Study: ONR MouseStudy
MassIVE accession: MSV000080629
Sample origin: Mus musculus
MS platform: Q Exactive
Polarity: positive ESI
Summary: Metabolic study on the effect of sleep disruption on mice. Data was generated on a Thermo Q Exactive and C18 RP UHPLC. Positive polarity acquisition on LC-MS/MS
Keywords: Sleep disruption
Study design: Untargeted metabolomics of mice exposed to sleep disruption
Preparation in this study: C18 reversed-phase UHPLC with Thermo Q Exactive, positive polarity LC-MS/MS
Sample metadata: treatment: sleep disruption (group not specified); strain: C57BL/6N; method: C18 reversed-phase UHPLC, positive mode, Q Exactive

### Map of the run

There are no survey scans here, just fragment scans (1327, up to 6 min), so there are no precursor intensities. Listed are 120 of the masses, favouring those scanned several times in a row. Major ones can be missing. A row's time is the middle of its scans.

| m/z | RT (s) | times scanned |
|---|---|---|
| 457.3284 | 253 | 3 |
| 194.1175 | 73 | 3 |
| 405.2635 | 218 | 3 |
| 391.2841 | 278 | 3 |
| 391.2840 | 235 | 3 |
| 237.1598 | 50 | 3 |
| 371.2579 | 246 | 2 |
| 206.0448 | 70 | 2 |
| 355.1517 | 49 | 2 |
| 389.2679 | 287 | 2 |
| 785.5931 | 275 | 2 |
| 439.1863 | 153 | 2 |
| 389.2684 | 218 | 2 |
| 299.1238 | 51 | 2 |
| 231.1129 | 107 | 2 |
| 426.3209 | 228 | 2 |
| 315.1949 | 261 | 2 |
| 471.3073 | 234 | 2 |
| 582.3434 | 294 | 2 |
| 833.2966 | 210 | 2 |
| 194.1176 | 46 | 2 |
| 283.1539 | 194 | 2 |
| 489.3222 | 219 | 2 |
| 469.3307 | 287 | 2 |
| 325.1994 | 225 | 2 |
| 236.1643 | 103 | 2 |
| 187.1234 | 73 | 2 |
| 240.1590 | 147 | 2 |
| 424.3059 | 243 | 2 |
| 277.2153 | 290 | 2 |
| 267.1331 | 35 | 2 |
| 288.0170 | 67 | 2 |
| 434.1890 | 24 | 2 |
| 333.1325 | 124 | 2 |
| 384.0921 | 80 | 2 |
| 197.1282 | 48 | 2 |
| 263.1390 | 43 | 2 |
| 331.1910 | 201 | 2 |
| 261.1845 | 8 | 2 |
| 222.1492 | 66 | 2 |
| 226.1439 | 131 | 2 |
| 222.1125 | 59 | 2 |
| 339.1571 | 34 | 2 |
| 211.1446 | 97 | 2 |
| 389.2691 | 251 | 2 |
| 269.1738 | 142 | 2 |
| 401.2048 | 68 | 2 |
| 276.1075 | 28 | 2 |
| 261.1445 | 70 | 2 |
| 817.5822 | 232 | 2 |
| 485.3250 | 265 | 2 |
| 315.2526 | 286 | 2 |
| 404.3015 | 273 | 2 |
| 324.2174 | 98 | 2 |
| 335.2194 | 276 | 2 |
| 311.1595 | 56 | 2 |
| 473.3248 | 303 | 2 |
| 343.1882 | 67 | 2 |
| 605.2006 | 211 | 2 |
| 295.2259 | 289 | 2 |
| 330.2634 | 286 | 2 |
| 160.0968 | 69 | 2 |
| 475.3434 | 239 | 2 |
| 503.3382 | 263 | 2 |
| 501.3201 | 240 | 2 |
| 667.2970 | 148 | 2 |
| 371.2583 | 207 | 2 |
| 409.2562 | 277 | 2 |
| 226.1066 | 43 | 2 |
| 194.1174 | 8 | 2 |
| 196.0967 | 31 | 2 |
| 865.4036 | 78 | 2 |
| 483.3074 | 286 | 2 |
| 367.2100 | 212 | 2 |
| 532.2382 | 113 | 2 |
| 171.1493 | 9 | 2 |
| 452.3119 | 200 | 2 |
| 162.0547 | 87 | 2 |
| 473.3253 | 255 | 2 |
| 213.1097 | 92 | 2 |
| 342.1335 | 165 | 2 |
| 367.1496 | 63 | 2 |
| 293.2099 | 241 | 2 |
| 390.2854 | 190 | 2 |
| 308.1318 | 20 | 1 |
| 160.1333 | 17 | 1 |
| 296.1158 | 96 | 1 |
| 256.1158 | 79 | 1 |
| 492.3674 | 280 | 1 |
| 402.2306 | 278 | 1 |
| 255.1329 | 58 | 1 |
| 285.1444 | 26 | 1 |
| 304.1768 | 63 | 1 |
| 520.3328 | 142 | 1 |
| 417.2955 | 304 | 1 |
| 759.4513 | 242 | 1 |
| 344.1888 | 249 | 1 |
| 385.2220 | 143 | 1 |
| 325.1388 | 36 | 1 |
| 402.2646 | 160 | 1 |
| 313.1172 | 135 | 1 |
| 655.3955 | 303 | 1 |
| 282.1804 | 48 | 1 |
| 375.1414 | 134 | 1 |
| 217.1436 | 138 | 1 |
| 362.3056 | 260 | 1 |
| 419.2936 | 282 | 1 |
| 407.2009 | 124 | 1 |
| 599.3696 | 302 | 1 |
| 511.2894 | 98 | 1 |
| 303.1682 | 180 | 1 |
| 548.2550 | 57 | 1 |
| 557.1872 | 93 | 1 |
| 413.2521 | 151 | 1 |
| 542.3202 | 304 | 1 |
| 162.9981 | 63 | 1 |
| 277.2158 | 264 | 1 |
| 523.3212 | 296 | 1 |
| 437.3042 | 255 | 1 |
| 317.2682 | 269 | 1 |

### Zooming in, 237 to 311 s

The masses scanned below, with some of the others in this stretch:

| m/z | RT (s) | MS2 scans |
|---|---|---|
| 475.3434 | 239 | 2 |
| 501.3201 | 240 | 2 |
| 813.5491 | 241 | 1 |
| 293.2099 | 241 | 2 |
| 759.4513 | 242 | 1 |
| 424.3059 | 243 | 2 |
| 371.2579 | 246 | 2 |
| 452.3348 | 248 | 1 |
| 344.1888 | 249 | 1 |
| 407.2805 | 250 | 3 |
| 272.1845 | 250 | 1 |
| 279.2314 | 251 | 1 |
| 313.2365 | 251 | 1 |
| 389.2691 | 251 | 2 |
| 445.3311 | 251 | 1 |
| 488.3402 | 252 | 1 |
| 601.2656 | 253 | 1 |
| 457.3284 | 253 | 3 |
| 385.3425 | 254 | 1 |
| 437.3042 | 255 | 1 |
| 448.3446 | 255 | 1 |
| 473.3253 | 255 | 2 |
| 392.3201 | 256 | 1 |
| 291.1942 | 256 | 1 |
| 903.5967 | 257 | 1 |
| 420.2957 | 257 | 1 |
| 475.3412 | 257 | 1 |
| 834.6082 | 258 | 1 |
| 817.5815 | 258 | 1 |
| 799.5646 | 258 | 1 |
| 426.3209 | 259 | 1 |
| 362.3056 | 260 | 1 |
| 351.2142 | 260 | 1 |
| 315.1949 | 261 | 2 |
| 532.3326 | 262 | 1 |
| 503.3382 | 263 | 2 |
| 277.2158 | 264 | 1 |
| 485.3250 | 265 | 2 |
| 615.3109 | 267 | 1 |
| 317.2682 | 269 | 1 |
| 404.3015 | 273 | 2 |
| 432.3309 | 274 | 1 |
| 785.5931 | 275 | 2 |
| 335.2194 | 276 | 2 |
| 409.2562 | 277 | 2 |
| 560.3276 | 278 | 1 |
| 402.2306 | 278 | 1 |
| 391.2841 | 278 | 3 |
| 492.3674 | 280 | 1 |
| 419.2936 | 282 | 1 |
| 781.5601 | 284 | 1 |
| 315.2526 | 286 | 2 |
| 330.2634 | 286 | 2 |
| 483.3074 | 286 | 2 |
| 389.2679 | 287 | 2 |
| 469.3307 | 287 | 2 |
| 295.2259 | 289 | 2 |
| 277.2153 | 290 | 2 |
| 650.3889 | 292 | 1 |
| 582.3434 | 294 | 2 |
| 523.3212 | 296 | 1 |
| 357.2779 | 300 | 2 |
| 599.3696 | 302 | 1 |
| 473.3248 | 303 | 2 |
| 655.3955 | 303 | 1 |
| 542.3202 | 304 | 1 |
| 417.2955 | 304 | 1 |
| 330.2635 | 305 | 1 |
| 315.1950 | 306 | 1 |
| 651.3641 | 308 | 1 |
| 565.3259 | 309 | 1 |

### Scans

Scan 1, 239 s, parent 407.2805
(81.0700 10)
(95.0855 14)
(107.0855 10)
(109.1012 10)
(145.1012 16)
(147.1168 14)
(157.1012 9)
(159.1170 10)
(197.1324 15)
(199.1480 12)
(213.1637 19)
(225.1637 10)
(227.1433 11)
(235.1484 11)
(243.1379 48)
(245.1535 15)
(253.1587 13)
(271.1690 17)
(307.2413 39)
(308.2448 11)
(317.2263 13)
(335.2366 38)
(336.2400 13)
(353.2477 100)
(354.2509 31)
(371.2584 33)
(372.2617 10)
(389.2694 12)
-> 3-alpha-7-beta-12-keto, C24H38O5, [M+H]+, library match (level 2). SMILES CC(CCC(=O)O)C1CCC2C3C(O)CC4CC(O)CCC4(C)C3CC(=O)C12C.
Peaks: m/z 81.0700 C6H9+; m/z 95.0855 C7H11+; m/z 107.0855 C8H11+; m/z 109.1012 C8H13+; m/z 145.1012 C11H13+; m/z 147.1168 C11H15+; m/z 157.1012 C12H13+; m/z 159.1170 C12H15+; m/z 197.1324 C15H17+; m/z 199.1480 C15H19+; m/z 213.1637 C16H21+; m/z 245.1535 C16H21O2+; m/z 307.2413 C23H31+; m/z 317.2263 C24H29+; m/z 335.2366 C24H31O+; m/z 353.2477 C24H33O2+ (loss of 3 H2O); m/z 371.2584 C24H35O3+ (loss of 2 H2O); m/z 389.2694 C24H37O4+ (loss of H2O)

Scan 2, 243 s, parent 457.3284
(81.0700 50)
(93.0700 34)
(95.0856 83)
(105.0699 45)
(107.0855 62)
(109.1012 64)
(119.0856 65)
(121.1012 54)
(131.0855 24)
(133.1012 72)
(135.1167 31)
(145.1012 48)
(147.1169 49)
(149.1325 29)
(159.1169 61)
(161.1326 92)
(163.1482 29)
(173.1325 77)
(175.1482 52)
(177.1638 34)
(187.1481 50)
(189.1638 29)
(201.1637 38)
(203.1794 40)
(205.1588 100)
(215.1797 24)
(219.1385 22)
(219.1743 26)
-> Level 3: related to the [M+H]+ ion of 3-Hydroxy-11-ursen-28,13-olide, CC1CCC23CCC4(C)C5(C)CCC6C(C)(C)C(O)CCC6(C)C5C=CC4(OC2=O)C3C1C, with +O -CH2 (+1.9793 Da). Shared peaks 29, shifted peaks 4. Formula C29H44O4, [M+H]+. The link is tentative.
Peaks: m/z 81.0700 C6H9+; m/z 93.0700 C7H9+; m/z 95.0856 C7H11+; m/z 105.0699 C8H9+; m/z 107.0855 C8H11+; m/z 109.1012 C8H13+; m/z 119.0856 C9H11+; m/z 131.0855 C10H11+; m/z 133.1012 C10H13+; m/z 135.1167 C10H15+; m/z 145.1012 C11H13+; m/z 147.1169 C11H15+; m/z 149.1325 C11H17+; m/z 159.1169 C12H15+; m/z 161.1326 C12H17+; m/z 163.1482 C12H19+; m/z 173.1325 C13H17+; m/z 175.1482 C13H19+; m/z 177.1638 C13H21+; m/z 187.1481 C14H19+; m/z 189.1638 C14H21+; m/z 201.1637 C15H21+; m/z 203.1794 C15H23+; m/z 205.1588 C14H21O+; m/z 215.1797 C16H23+

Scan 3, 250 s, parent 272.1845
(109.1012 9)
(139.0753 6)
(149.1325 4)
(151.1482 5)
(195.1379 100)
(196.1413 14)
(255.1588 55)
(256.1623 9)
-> Ion C14H26NO4+, likely [M+NH4]+ of C14H22O4; structure open.
Peaks: m/z 109.1012 C8H13+; m/z 139.0753 C8H11O2+; m/z 149.1325 C11H17+; m/z 151.1482 C11H19+; m/z 195.1379 C12H19O2+ (loss of C2H7NO2); m/z 255.1588 C14H23O4+ (loss of NH3)
Candidates for C14H22O4 [M+NH4]+, with the chance of each: 0.17 CCC1(C(C)C)OC(=O)C(=C(C)OC(C)=O)C1C; 0.06 CC(C)(C)CC(C)(C)C1=CC(=O)OC1CC(=O)O; 0.05 CCC1(CC)OC(=O)C(=C(C)OC(C)=O)C1(C)C; 0.72 not listed

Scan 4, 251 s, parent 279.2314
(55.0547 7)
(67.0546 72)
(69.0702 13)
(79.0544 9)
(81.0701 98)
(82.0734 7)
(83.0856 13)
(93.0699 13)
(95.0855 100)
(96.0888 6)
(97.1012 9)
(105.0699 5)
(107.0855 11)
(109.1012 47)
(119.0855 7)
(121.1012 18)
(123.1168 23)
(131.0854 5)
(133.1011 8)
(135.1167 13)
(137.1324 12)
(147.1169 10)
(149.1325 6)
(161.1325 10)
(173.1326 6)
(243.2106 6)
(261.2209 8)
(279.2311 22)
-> Ion formula C18H31O2+; adduct and structure open.
Peaks: m/z 55.0547 C4H7+; m/z 67.0546 C5H7+; m/z 69.0702 C5H9+; m/z 79.0544 C6H7+; m/z 81.0701 C6H9+; m/z 83.0856 C6H11+; m/z 93.0699 C7H9+; m/z 95.0855 C7H11+; m/z 97.1012 C7H13+; m/z 105.0699 C8H9+; m/z 107.0855 C8H11+; m/z 109.1012 C8H13+; m/z 119.0855 C9H11+; m/z 123.1168 C9H15+; m/z 131.0854 C10H11+; m/z 133.1011 C10H13+; m/z 135.1167 C10H15+; m/z 137.1324 C10H17+; m/z 147.1169 C11H15+; m/z 149.1325 C11H17+; m/z 161.1325 C12H17+; m/z 243.2106 C18H27+ (loss of 2 H2O); m/z 261.2209 C18H29O+ (loss of H2O); m/z 279.2311 C18H31O2+ (precursor)

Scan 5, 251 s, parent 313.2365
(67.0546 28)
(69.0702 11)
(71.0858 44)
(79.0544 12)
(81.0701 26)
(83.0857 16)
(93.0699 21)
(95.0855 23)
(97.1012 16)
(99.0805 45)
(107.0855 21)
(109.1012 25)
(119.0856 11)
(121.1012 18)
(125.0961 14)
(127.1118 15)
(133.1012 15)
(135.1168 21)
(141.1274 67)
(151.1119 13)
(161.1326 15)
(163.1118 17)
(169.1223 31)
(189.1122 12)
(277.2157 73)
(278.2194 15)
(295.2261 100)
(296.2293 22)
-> Level 3: related to FA 18:2;O, with +O (+15.9949 Da). (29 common, 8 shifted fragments) Formula C18H32O4, [M+H]+. Probably an extra oxygen (hydroxylated or oxidized form); the site is not known. Treat the relationship as a lead only.
Peaks: m/z 67.0546 C5H7+; m/z 69.0702 C5H9+; m/z 71.0858 C5H11+; m/z 79.0544 C6H7+; m/z 81.0701 C6H9+; m/z 83.0857 C6H11+; m/z 93.0699 C7H9+; m/z 95.0855 C7H11+; m/z 97.1012 C7H13+; m/z 99.0805 C6H11O+; m/z 107.0855 C8H11+; m/z 109.1012 C8H13+; m/z 119.0856 C9H11+; m/z 125.0961 C8H13O+; m/z 127.1118 C8H15O+; m/z 133.1012 C10H13+; m/z 135.1168 C10H15+; m/z 151.1119 C10H15O+; m/z 161.1326 C12H17+; m/z 163.1118 C11H15O+; m/z 169.1223 C10H17O2+; m/z 277.2157 C18H29O2+ (loss of 2 H2O); m/z 295.2261 C18H31O3+ (loss of H2O)

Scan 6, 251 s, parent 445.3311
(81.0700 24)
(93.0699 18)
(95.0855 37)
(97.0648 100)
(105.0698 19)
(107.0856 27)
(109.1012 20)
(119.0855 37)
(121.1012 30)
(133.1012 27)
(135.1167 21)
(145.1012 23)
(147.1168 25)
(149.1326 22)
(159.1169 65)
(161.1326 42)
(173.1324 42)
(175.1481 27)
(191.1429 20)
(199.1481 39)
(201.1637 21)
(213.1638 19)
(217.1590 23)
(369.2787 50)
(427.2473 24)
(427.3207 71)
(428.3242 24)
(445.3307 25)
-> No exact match. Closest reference: Alisol B 23-acetate, CC(=O)OC(CC(C)C1=C2CC(O)C3C4(C)CCC(=O)C(C)(C)C4CCC3(C)C2(C)CC1)C1OC1(C)C ([M+H]+ 515.3731), shifted by -70.0419 (-C4H6O). 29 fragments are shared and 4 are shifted. Ion C28H45O4+, neutral C28H44O4. The scaffold is a hypothesis.
Peaks: m/z 81.0700 C6H9+; m/z 93.0699 C7H9+; m/z 95.0855 C7H11+; m/z 97.0648 C6H9O+; m/z 105.0698 C8H9+; m/z 107.0856 C8H11+; m/z 109.1012 C8H13+; m/z 119.0855 C9H11+; m/z 133.1012 C10H13+; m/z 135.1167 C10H15+; m/z 145.1012 C11H13+; m/z 147.1168 C11H15+; m/z 149.1326 C11H17+; m/z 159.1169 C12H15+; m/z 161.1326 C12H17+; m/z 173.1324 C13H17+; m/z 175.1481 C13H19+; m/z 191.1429 C13H19O+; m/z 199.1481 C15H19+; m/z 201.1637 C15H21+; m/z 213.1638 C16H21+; m/z 217.1590 C15H21O+; m/z 445.3307 C28H45O4+ (precursor)

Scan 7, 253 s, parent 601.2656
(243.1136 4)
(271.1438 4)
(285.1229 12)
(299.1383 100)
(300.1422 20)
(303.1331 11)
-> Ion formula C33H37N4O7+; adduct and structure open.
Peaks: m/z 243.1136 C14H15N2O2+; m/z 271.1438 C16H19N2O2+; m/z 285.1229 C16H17N2O3+; m/z 299.1383 C17H19N2O3+; m/z 303.1331 C16H19N2O4+

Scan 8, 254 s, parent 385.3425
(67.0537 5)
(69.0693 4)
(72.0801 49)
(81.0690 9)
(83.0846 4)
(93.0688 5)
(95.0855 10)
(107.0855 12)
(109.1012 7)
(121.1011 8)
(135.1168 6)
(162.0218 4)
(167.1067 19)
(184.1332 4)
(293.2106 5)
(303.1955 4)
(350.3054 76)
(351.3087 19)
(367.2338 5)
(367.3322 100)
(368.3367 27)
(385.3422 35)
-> Ion C22H45N2O3+, likely [M+H]+ of C22H44N2O3; structure open.
Peaks: m/z 67.0537 C5H7+; m/z 69.0693 C5H9+; m/z 72.0801 C4H10N+; m/z 81.0690 C6H9+; m/z 83.0846 C6H11+; m/z 95.0855 C7H11+; m/z 107.0855 C8H11+; m/z 109.1012 C8H13+; m/z 135.1168 C10H15+; m/z 167.1067 C10H15O2+; m/z 184.1332 C10H18NO2+; m/z 350.3054 C22H40NO2+ (loss of H2O + NH3); m/z 367.3322 C22H43N2O2+ (loss of H2O); m/z 385.3422 C22H45N2O3+ (precursor)

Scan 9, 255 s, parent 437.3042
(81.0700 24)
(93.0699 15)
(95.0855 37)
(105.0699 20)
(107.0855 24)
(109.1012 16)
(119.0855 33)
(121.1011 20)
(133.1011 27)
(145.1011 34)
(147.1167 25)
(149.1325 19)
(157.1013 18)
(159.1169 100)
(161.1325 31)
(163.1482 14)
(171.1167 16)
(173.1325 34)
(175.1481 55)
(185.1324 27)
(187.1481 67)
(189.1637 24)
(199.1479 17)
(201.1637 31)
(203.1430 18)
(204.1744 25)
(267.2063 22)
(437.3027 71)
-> Ion formula C29H41O3+; adduct and structure open.
Peaks: m/z 81.0700 C6H9+; m/z 93.0699 C7H9+; m/z 95.0855 C7H11+; m/z 105.0699 C8H9+; m/z 107.0855 C8H11+; m/z 109.1012 C8H13+; m/z 119.0855 C9H11+; m/z 133.1011 C10H13+; m/z 145.1011 C11H13+; m/z 147.1167 C11H15+; m/z 149.1325 C11H17+; m/z 157.1013 C12H13+; m/z 159.1169 C12H15+; m/z 161.1325 C12H17+; m/z 163.1482 C12H19+; m/z 171.1167 C13H15+; m/z 173.1325 C13H17+; m/z 175.1481 C13H19+; m/z 185.1324 C14H17+; m/z 187.1481 C14H19+; m/z 189.1637 C14H21+; m/z 199.1479 C15H19+; m/z 201.1637 C15H21+; m/z 203.1430 C14H19O+; m/z 437.3027 C29H41O3+ (precursor)

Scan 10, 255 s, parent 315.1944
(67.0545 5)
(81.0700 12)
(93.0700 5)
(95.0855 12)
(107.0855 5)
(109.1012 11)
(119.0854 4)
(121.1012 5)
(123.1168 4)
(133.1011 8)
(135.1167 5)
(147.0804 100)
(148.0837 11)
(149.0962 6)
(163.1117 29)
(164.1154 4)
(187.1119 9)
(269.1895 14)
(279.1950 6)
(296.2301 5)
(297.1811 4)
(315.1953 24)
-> Ion formula C20H27O3+; adduct and structure open.
Peaks: m/z 67.0545 C5H7+; m/z 81.0700 C6H9+; m/z 93.0700 C7H9+; m/z 95.0855 C7H11+; m/z 107.0855 C8H11+; m/z 109.1012 C8H13+; m/z 119.0854 C9H11+; m/z 123.1168 C9H15+; m/z 133.1011 C10H13+; m/z 135.1167 C10H15+; m/z 147.0804 C10H11O+; m/z 149.0962 C10H13O+; m/z 163.1117 C11H15O+; m/z 187.1119 C13H15O+; m/z 269.1895 C19H25O+ (loss of CH2O2); m/z 315.1953 C20H27O3+ (precursor)

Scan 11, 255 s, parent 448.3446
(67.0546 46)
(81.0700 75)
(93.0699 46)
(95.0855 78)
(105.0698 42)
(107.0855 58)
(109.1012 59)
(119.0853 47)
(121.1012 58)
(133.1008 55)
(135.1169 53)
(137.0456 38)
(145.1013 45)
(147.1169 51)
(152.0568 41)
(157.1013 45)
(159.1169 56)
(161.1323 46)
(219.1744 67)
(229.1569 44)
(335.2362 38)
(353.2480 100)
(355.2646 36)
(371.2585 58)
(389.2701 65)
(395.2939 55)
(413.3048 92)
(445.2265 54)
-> Ion formula probably C27H46NO4+. This scan alone may not settle the call.
Peaks: m/z 67.0546 C5H7+; m/z 81.0700 C6H9+; m/z 93.0699 C7H9+; m/z 95.0855 C7H11+; m/z 105.0698 C8H9+; m/z 107.0855 C8H11+; m/z 109.1012 C8H13+; m/z 119.0853 C9H11+; m/z 133.1008 C10H13+; m/z 135.1169 C10H15+; m/z 145.1013 C11H13+; m/z 147.1169 C11H15+; m/z 157.1013 C12H13+; m/z 159.1169 C12H15+; m/z 161.1323 C12H17+; m/z 219.1744 C15H23O+; m/z 335.2362 C24H31O+; m/z 353.2480 C24H33O2+; m/z 355.2646 C24H35O2+; m/z 371.2585 C24H35O3+; m/z 389.2701 C24H37O4+ (loss of C3H9N); m/z 395.2939 C27H39O2+ (loss of 2 H2O + NH3); m/z 413.3048 C27H41O3+ (loss of H2O + NH3)

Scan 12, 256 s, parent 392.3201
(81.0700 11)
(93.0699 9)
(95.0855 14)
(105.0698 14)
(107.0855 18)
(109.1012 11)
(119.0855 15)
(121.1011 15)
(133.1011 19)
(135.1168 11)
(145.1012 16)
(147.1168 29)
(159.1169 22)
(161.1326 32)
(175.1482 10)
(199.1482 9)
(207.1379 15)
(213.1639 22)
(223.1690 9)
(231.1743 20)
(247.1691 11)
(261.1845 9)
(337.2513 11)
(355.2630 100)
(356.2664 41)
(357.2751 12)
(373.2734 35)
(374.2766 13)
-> By mass alone: 161.1326 C12H17+, 159.1169 C12H15+, 147.1168 C11H15+, 145.1012 C11H13+, 135.1168 C10H15+, 133.1011 C10H13+, 119.0855 C9H11+, 109.1012 C8H13+, 107.0855 C8H11+, 105.0698 C8H9+, 95.0855 C7H11+, 93.0699 C7H9+, 81.0700 C6H9+. No confident formula. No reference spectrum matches.

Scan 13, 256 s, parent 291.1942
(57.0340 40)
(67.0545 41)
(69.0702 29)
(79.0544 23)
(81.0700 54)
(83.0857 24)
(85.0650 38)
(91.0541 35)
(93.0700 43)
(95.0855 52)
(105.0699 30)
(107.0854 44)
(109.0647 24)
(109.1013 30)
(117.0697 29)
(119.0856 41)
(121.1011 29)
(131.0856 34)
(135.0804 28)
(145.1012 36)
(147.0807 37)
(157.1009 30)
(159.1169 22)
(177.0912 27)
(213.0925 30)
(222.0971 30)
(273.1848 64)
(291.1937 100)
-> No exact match. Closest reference: FA 18:2;O3 ([M+H-2H2O]+ 293.2111), shifted by -2.0157 (-H2). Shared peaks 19, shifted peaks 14. That gives C18H27O3+. The link is tentative.
Peaks: m/z 67.0545 C5H7+; m/z 69.0702 C5H9+; m/z 79.0544 C6H7+; m/z 81.0700 C6H9+; m/z 83.0857 C6H11+; m/z 91.0541 C7H7+; m/z 93.0700 C7H9+; m/z 95.0855 C7H11+; m/z 105.0699 C8H9+; m/z 107.0854 C8H11+; m/z 109.0647 C7H9O+; m/z 109.1013 C8H13+; m/z 117.0697 C9H9+; m/z 119.0856 C9H11+; m/z 131.0856 C10H11+; m/z 135.0804 C9H11O+; m/z 145.1012 C11H13+; m/z 147.0807 C10H11O+; m/z 157.1009 C12H13+; m/z 159.1169 C12H15+; m/z 273.1848 C18H25O2+ (loss of H2O); m/z 291.1937 C18H27O3+ (precursor)

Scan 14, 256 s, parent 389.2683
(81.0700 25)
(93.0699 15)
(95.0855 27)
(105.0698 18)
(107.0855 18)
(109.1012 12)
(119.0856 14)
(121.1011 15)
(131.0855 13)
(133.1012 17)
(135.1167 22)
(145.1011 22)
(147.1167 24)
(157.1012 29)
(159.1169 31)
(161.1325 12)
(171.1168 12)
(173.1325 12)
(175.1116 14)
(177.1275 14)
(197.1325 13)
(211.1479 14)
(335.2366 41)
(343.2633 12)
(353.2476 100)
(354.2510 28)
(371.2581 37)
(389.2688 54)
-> This mass peaks at the same time as that of scan 1, and the two masses fit one molecule, C24H38O5, as [M+H]+ there and [M+H-H2O]+ here. So this ion is probably C24H37O4+.
Peaks: m/z 81.0700 C6H9+; m/z 93.0699 C7H9+; m/z 95.0855 C7H11+; m/z 105.0698 C8H9+; m/z 107.0855 C8H11+; m/z 109.1012 C8H13+; m/z 119.0856 C9H11+; m/z 131.0855 C10H11+; m/z 133.1012 C10H13+; m/z 135.1167 C10H15+; m/z 145.1011 C11H13+; m/z 147.1167 C11H15+; m/z 157.1012 C12H13+; m/z 159.1169 C12H15+; m/z 161.1325 C12H17+; m/z 171.1168 C13H15+; m/z 173.1325 C13H17+; m/z 175.1116 C12H15O+; m/z 177.1275 C12H17O+; m/z 197.1325 C15H17+; m/z 211.1479 C16H19+; m/z 335.2366 C24H31O+ (loss of 3 H2O); m/z 343.2633 C23H35O2+ (loss of CH2O2); m/z 353.2476 C24H33O2+ (loss of 2 H2O); m/z 371.2581 C24H35O3+ (loss of H2O); m/z 389.2688 C24H37O4+ (precursor)

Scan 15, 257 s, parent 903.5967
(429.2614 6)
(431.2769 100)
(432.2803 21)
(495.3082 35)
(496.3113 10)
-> Ion formula probably C50H83N2O12+. This ion alone may not settle the call.

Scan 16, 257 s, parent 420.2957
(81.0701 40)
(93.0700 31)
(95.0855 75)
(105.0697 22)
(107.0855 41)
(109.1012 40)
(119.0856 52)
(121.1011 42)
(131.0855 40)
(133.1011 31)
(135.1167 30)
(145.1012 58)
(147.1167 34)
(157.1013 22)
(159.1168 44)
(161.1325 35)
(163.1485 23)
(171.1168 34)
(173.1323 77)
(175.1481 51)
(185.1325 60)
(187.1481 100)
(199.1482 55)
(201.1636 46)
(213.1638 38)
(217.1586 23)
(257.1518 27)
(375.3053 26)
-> Tentative formulas, best first: C21H42NO7+ 0.77. If C21H42NO7+: peaks explained: 217.1586 C15H21O+, 213.1638 C16H21+, 201.1636 C15H21+, 199.1482 C15H19+, 187.1481 C14H19+, 185.1325 C14H17+, 175.1481 C13H19+, 173.1323 C13H17+, 171.1168 C13H15+, 163.1485 C12H19+, 161.1325 C12H17+, 159.1168 C12H15+, 157.1013 C12H13+, 147.1167 C11H15+, 145.1012 C11H13+, 135.1167 C10H15+, 133.1011 C10H13+, 131.0855 C10H11+, 119.0856 C9H11+, 109.1012 C8H13+, 107.0855 C8H11+, 105.0697 C8H9+, 95.0855 C7H11+, 93.0700 C7H9+, 81.0701 C6H9+. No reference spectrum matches.

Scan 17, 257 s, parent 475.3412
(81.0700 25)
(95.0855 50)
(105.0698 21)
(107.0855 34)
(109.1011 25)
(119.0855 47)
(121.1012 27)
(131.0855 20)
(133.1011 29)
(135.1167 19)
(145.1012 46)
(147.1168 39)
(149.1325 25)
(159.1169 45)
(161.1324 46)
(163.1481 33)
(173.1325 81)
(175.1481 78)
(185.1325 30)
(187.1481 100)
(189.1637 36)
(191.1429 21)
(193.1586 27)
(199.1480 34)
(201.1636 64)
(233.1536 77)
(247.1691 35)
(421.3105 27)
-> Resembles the [M+H]+ spectrum of ilexgeninA (CC1CCC2(C(=O)O)CCC3(C)C(=CCC4C5(C)CCC(O)C(C)(C(=O)O)C5CCC43C)C2C1(C)O, m/z 503.3367); the precursor differs by -CO. (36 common, 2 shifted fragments) That gives C29H46O5 ([M+H]+). The scaffold is a hypothesis.
Peaks: m/z 81.0700 C6H9+; m/z 95.0855 C7H11+; m/z 105.0698 C8H9+; m/z 107.0855 C8H11+; m/z 109.1011 C8H13+; m/z 119.0855 C9H11+; m/z 131.0855 C10H11+; m/z 133.1011 C10H13+; m/z 135.1167 C10H15+; m/z 145.1012 C11H13+; m/z 147.1168 C11H15+; m/z 149.1325 C11H17+; m/z 159.1169 C12H15+; m/z 161.1324 C12H17+; m/z 163.1481 C12H19+; m/z 173.1325 C13H17+; m/z 175.1481 C13H19+; m/z 185.1325 C14H17+; m/z 187.1481 C14H19+; m/z 189.1637 C14H21+; m/z 191.1429 C13H19O+; m/z 193.1586 C13H21O+; m/z 199.1480 C15H19+; m/z 201.1636 C15H21+; m/z 247.1691 C16H23O2+; m/z 421.3105 C29H41O2+ (loss of 3 H2O)

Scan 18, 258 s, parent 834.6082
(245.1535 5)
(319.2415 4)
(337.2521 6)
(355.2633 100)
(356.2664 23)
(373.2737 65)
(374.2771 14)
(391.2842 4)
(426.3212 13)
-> Ion formula C48H84NO10+; adduct and structure open.
Peaks: m/z 245.1535 C16H21O2+; m/z 319.2415 C24H31+; m/z 337.2521 C24H33O+; m/z 355.2633 C24H35O2+; m/z 373.2737 C24H37O3+; m/z 391.2842 C24H39O4+; m/z 426.3212 C24H44NO5+

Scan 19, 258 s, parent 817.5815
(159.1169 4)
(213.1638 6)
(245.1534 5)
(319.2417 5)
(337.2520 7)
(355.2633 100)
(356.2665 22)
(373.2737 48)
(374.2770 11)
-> Ion formula C48H81O10+; adduct and structure open. Likely class: Steroids and steroid derivatives.
Peaks: m/z 159.1169 C12H15+; m/z 213.1638 C16H21+; m/z 245.1534 C16H21O2+; m/z 319.2417 C24H31+; m/z 337.2520 C24H33O+; m/z 355.2633 C24H35O2+; m/z 373.2737 C24H37O3+

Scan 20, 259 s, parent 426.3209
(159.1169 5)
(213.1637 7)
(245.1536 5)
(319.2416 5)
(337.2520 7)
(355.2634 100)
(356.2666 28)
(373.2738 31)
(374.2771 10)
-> cholic acid, C24H40O5, [M+NH4]+, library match (level 2). SMILES CC(CCC(=O)O)C1CCC2C3C(O)CC4CC(O)CCC4(C)C3CC(O)C12C.
Peaks: m/z 159.1169 C12H15+; m/z 213.1637 C16H21+; m/z 337.2520 C24H33O+; m/z 355.2634 C24H35O2+; m/z 373.2738 C24H37O3+ (loss of 2 H2O + NH3)

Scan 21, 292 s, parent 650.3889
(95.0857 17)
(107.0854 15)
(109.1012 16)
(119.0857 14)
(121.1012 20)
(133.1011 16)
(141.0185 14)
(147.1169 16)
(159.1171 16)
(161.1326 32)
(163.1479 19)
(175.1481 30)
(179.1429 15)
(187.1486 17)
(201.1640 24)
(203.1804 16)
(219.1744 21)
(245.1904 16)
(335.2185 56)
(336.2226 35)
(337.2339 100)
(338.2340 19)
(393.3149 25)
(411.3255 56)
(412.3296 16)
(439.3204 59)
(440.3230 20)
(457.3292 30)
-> Ion formula probably C35H56NO10+. This scan alone may not settle the call.
Peaks: m/z 95.0857 C7H11+; m/z 107.0854 C8H11+; m/z 109.1012 C8H13+; m/z 119.0857 C9H11+; m/z 133.1011 C10H13+; m/z 141.0185 C6H5O4+; m/z 147.1169 C11H15+; m/z 159.1171 C12H15+; m/z 161.1326 C12H17+; m/z 163.1479 C12H19+; m/z 175.1481 C13H19+; m/z 179.1429 C12H19O+; m/z 187.1486 C14H19+; m/z 201.1640 C15H21+; m/z 203.1804 C15H23+; m/z 219.1744 C15H23O+; m/z 245.1904 C17H25O+; m/z 338.2340 C19H32NO4+; m/z 393.3149 C28H41O+; m/z 411.3255 C28H43O2+; m/z 439.3204 C29H43O3+; m/z 457.3292 C29H45O4+

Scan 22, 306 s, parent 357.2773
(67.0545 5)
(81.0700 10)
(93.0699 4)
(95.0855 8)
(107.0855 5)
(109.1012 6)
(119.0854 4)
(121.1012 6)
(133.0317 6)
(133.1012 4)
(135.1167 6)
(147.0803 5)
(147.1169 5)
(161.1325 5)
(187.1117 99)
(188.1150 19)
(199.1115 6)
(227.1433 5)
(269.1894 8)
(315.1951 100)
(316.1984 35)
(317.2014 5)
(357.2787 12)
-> Ion formula probably C24H37O2+. Much of the strong signal is not assigned to this ion.

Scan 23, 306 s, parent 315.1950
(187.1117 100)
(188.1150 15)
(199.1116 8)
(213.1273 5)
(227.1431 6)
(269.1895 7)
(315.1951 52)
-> Neutral formula C20H26O3 ([M+H]+); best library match 1,4a-dimethyl-9-oxo-7-propan-2-yl-3,4,10,10a-tetrahydro-2H-phenanthrene-1-carboxylic acid, SMILES CC(C)c1ccc2c(c1)C(=O)CC1C(C)(C(=O)O)CCCC21C.
Peaks: m/z 187.1117 C13H15O+; m/z 199.1116 C14H15O+; m/z 213.1273 C15H17O+; m/z 227.1431 C16H19O+ (loss of C4H8O2); m/z 269.1895 C19H25O+ (loss of CH2O2); m/z 315.1951 C20H27O3+ (precursor)

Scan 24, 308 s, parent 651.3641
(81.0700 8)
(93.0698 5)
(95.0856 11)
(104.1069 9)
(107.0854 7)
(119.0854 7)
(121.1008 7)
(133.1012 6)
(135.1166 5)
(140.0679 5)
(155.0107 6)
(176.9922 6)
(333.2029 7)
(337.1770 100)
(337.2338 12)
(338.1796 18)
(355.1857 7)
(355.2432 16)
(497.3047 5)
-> Appears at about the same time as scan 23, and the two masses fit one molecule, C20H26O3, as [M+H]+ there and [2M+Na]+ here. That would make the ion C40H52NaO6+.
Peaks: m/z 81.0700 C6H9+; m/z 93.0698 C7H9+; m/z 95.0856 C7H11+; m/z 107.0854 C8H11+; m/z 119.0854 C9H11+; m/z 133.1012 C10H13+; m/z 135.1166 C10H15+; m/z 333.2029 C18H30NaO4+; m/z 337.1770 C20H26NaO3+; m/z 337.2338 C18H34NaO4+; m/z 355.2432 C27H31+

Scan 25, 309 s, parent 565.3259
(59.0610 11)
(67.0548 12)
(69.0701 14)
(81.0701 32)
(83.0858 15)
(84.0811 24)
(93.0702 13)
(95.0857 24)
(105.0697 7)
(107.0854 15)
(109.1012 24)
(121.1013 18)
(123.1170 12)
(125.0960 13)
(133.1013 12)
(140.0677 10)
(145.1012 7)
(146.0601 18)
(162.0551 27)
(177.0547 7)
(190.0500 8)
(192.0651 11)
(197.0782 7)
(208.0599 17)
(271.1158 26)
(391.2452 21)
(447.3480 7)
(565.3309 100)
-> By mass alone: 145.1012 C11H13+, 133.1013 C10H13+, 123.1170 C9H15+, 109.1012 C8H13+, 107.0854 C8H11+, 105.0697 C8H9+, 95.0857 C7H11+, 93.0702 C7H9+, 84.0811 C5H10N+, 83.0858 C6H11+, 81.0701 C6H9+, 69.0701 C5H9+, 67.0548 C5H7+, 59.0610 C2H7N2+. Often a marker: 84.0811 (lysine or pipecolate immonium); isomers are possible. No confident formula. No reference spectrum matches.

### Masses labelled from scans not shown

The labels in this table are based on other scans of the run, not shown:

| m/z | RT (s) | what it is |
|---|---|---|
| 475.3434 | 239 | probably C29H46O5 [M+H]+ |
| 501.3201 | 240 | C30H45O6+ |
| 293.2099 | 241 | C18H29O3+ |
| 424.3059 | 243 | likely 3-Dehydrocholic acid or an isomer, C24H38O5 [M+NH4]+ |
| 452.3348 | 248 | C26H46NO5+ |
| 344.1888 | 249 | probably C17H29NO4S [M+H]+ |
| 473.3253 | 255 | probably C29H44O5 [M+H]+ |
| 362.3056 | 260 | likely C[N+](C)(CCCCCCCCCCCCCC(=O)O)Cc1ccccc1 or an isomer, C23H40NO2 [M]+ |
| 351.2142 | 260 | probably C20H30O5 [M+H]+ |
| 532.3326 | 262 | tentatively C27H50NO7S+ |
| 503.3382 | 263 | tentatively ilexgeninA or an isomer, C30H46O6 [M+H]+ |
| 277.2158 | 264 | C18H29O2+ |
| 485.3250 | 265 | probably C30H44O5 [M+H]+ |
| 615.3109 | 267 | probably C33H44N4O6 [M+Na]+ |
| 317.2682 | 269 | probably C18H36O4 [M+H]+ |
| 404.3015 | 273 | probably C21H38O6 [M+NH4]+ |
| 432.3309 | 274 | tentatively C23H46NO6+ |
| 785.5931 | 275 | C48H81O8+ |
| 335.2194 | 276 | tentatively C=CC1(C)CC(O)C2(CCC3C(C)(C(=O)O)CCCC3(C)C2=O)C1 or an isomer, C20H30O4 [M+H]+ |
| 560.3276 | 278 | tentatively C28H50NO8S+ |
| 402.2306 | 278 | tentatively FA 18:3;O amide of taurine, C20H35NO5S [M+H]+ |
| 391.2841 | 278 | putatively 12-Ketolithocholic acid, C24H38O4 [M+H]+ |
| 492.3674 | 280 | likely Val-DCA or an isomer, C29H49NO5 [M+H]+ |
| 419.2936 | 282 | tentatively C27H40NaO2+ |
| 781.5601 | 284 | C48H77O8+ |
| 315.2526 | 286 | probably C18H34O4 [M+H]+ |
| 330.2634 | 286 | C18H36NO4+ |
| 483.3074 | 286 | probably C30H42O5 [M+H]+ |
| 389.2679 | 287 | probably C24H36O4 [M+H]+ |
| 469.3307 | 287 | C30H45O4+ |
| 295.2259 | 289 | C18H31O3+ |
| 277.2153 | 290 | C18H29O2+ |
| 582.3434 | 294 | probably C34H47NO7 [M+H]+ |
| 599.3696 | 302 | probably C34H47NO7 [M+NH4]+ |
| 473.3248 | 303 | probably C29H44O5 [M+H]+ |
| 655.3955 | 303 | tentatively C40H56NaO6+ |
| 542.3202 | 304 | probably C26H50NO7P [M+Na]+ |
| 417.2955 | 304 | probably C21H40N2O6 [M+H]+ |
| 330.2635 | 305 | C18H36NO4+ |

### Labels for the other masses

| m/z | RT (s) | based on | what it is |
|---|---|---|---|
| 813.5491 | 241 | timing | probably [2M+H]+ of the molecule that gives 424.3059 (likely 3-Dehydrocholic acid or an isomer) |
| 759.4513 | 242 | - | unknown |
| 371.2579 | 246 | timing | probably [M+H-2H2O]+ of the molecule that gives 407.2805 (putatively 3-alpha-7-beta-12-keto) |
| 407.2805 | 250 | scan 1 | putatively 3-alpha-7-beta-12-keto, C24H38O5 [M+H]+ |
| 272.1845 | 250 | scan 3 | probably C14H22O4 [M+NH4]+ |
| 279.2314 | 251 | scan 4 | C18H31O2+ |
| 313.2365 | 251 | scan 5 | probably C18H32O4 [M+H]+ |
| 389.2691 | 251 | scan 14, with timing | probably [M+H-H2O]+ of the molecule that gives 407.2805 (putatively 3-alpha-7-beta-12-keto) |
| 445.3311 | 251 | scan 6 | probably C28H44O4 [M+H]+ |
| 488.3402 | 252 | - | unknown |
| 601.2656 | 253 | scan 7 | C33H37N4O7+ |
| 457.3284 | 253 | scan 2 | probably C29H44O4 [M+H]+ |
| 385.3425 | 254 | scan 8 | probably C22H44N2O3 [M+H]+ |
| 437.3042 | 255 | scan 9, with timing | probably [M+H-2H2O]+ of the molecule that gives 473.3253 (C29H44O5) |
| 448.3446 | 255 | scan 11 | tentatively C27H46NO4+ |
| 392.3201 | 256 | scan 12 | unknown |
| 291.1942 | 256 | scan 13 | C18H27O3+ |
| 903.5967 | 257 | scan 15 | tentatively C50H83N2O12+ |
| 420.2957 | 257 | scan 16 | unknown |
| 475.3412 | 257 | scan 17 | probably C29H46O5 [M+H]+ |
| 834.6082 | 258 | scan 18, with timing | probably [2M+NH4]+ of the molecule that gives 426.3209 (putatively cholic acid) |
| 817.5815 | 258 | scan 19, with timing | probably [2M+H]+ of the molecule that gives 426.3209 (putatively cholic acid) |
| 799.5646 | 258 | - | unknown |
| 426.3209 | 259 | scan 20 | putatively cholic acid, C24H40O5 [M+NH4]+ |
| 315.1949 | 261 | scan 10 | C20H27O3+ |
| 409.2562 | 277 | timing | probably [M+Na]+ of the molecule that gives 404.3015 (C21H38O6) |
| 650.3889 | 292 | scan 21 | tentatively C35H56NO10+ |
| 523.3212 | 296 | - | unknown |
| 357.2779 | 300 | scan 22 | tentatively C24H37O2+ (the spectrum may be mixed) |
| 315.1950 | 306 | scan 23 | putatively 1,4a-dimethyl-9-oxo-7-propan-2-yl-3,4,10,10a-tetrahydro-2H-phenanthrene-1-carboxylic acid, C20H26O3 [M+H]+ |
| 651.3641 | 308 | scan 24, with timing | probably [2M+Na]+ of the molecule that gives 315.1950 (C20H26O3) |
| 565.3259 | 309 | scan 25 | unknown |

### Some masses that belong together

- At 243 s, 2 masses probably come from one molecule, likely 3-Dehydrocholic acid or an isomer (C24H38O5): 424.3059 [M+NH4]+ and 813.5491 [2M+H]+.
- At 250 s, 3 masses probably come from one molecule, putatively 3-alpha-7-beta-12-keto (C24H38O5): 407.2805 [M+H]+, 389.2691 [M+H-H2O]+ and 371.2579 [M+H-2H2O]+.
- At 255 s, 2 masses probably come from one molecule, C29H44O5: 473.3253 [M+H]+ and 437.3042 [M+H-2H2O]+.
- At 259 s, 3 masses probably come from one molecule, putatively cholic acid (C24H40O5): 426.3209 [M+NH4]+, 817.5815 [2M+H]+ and 834.6082 [2M+NH4]+.
- At 273 s, 2 masses probably come from one molecule, C21H38O6: 404.3015 [M+NH4]+ and 409.2562 [M+Na]+.
- At 306 s, 2 masses probably come from one molecule, putatively 1,4a-dimethyl-9-oxo-7-propan-2-yl-3,4,10,10a-tetrahydro-2H-phenanthrene-1-carboxylic acid (C20H26O3): 315.1950 [M+H]+ and 651.3641 [2M+Na]+.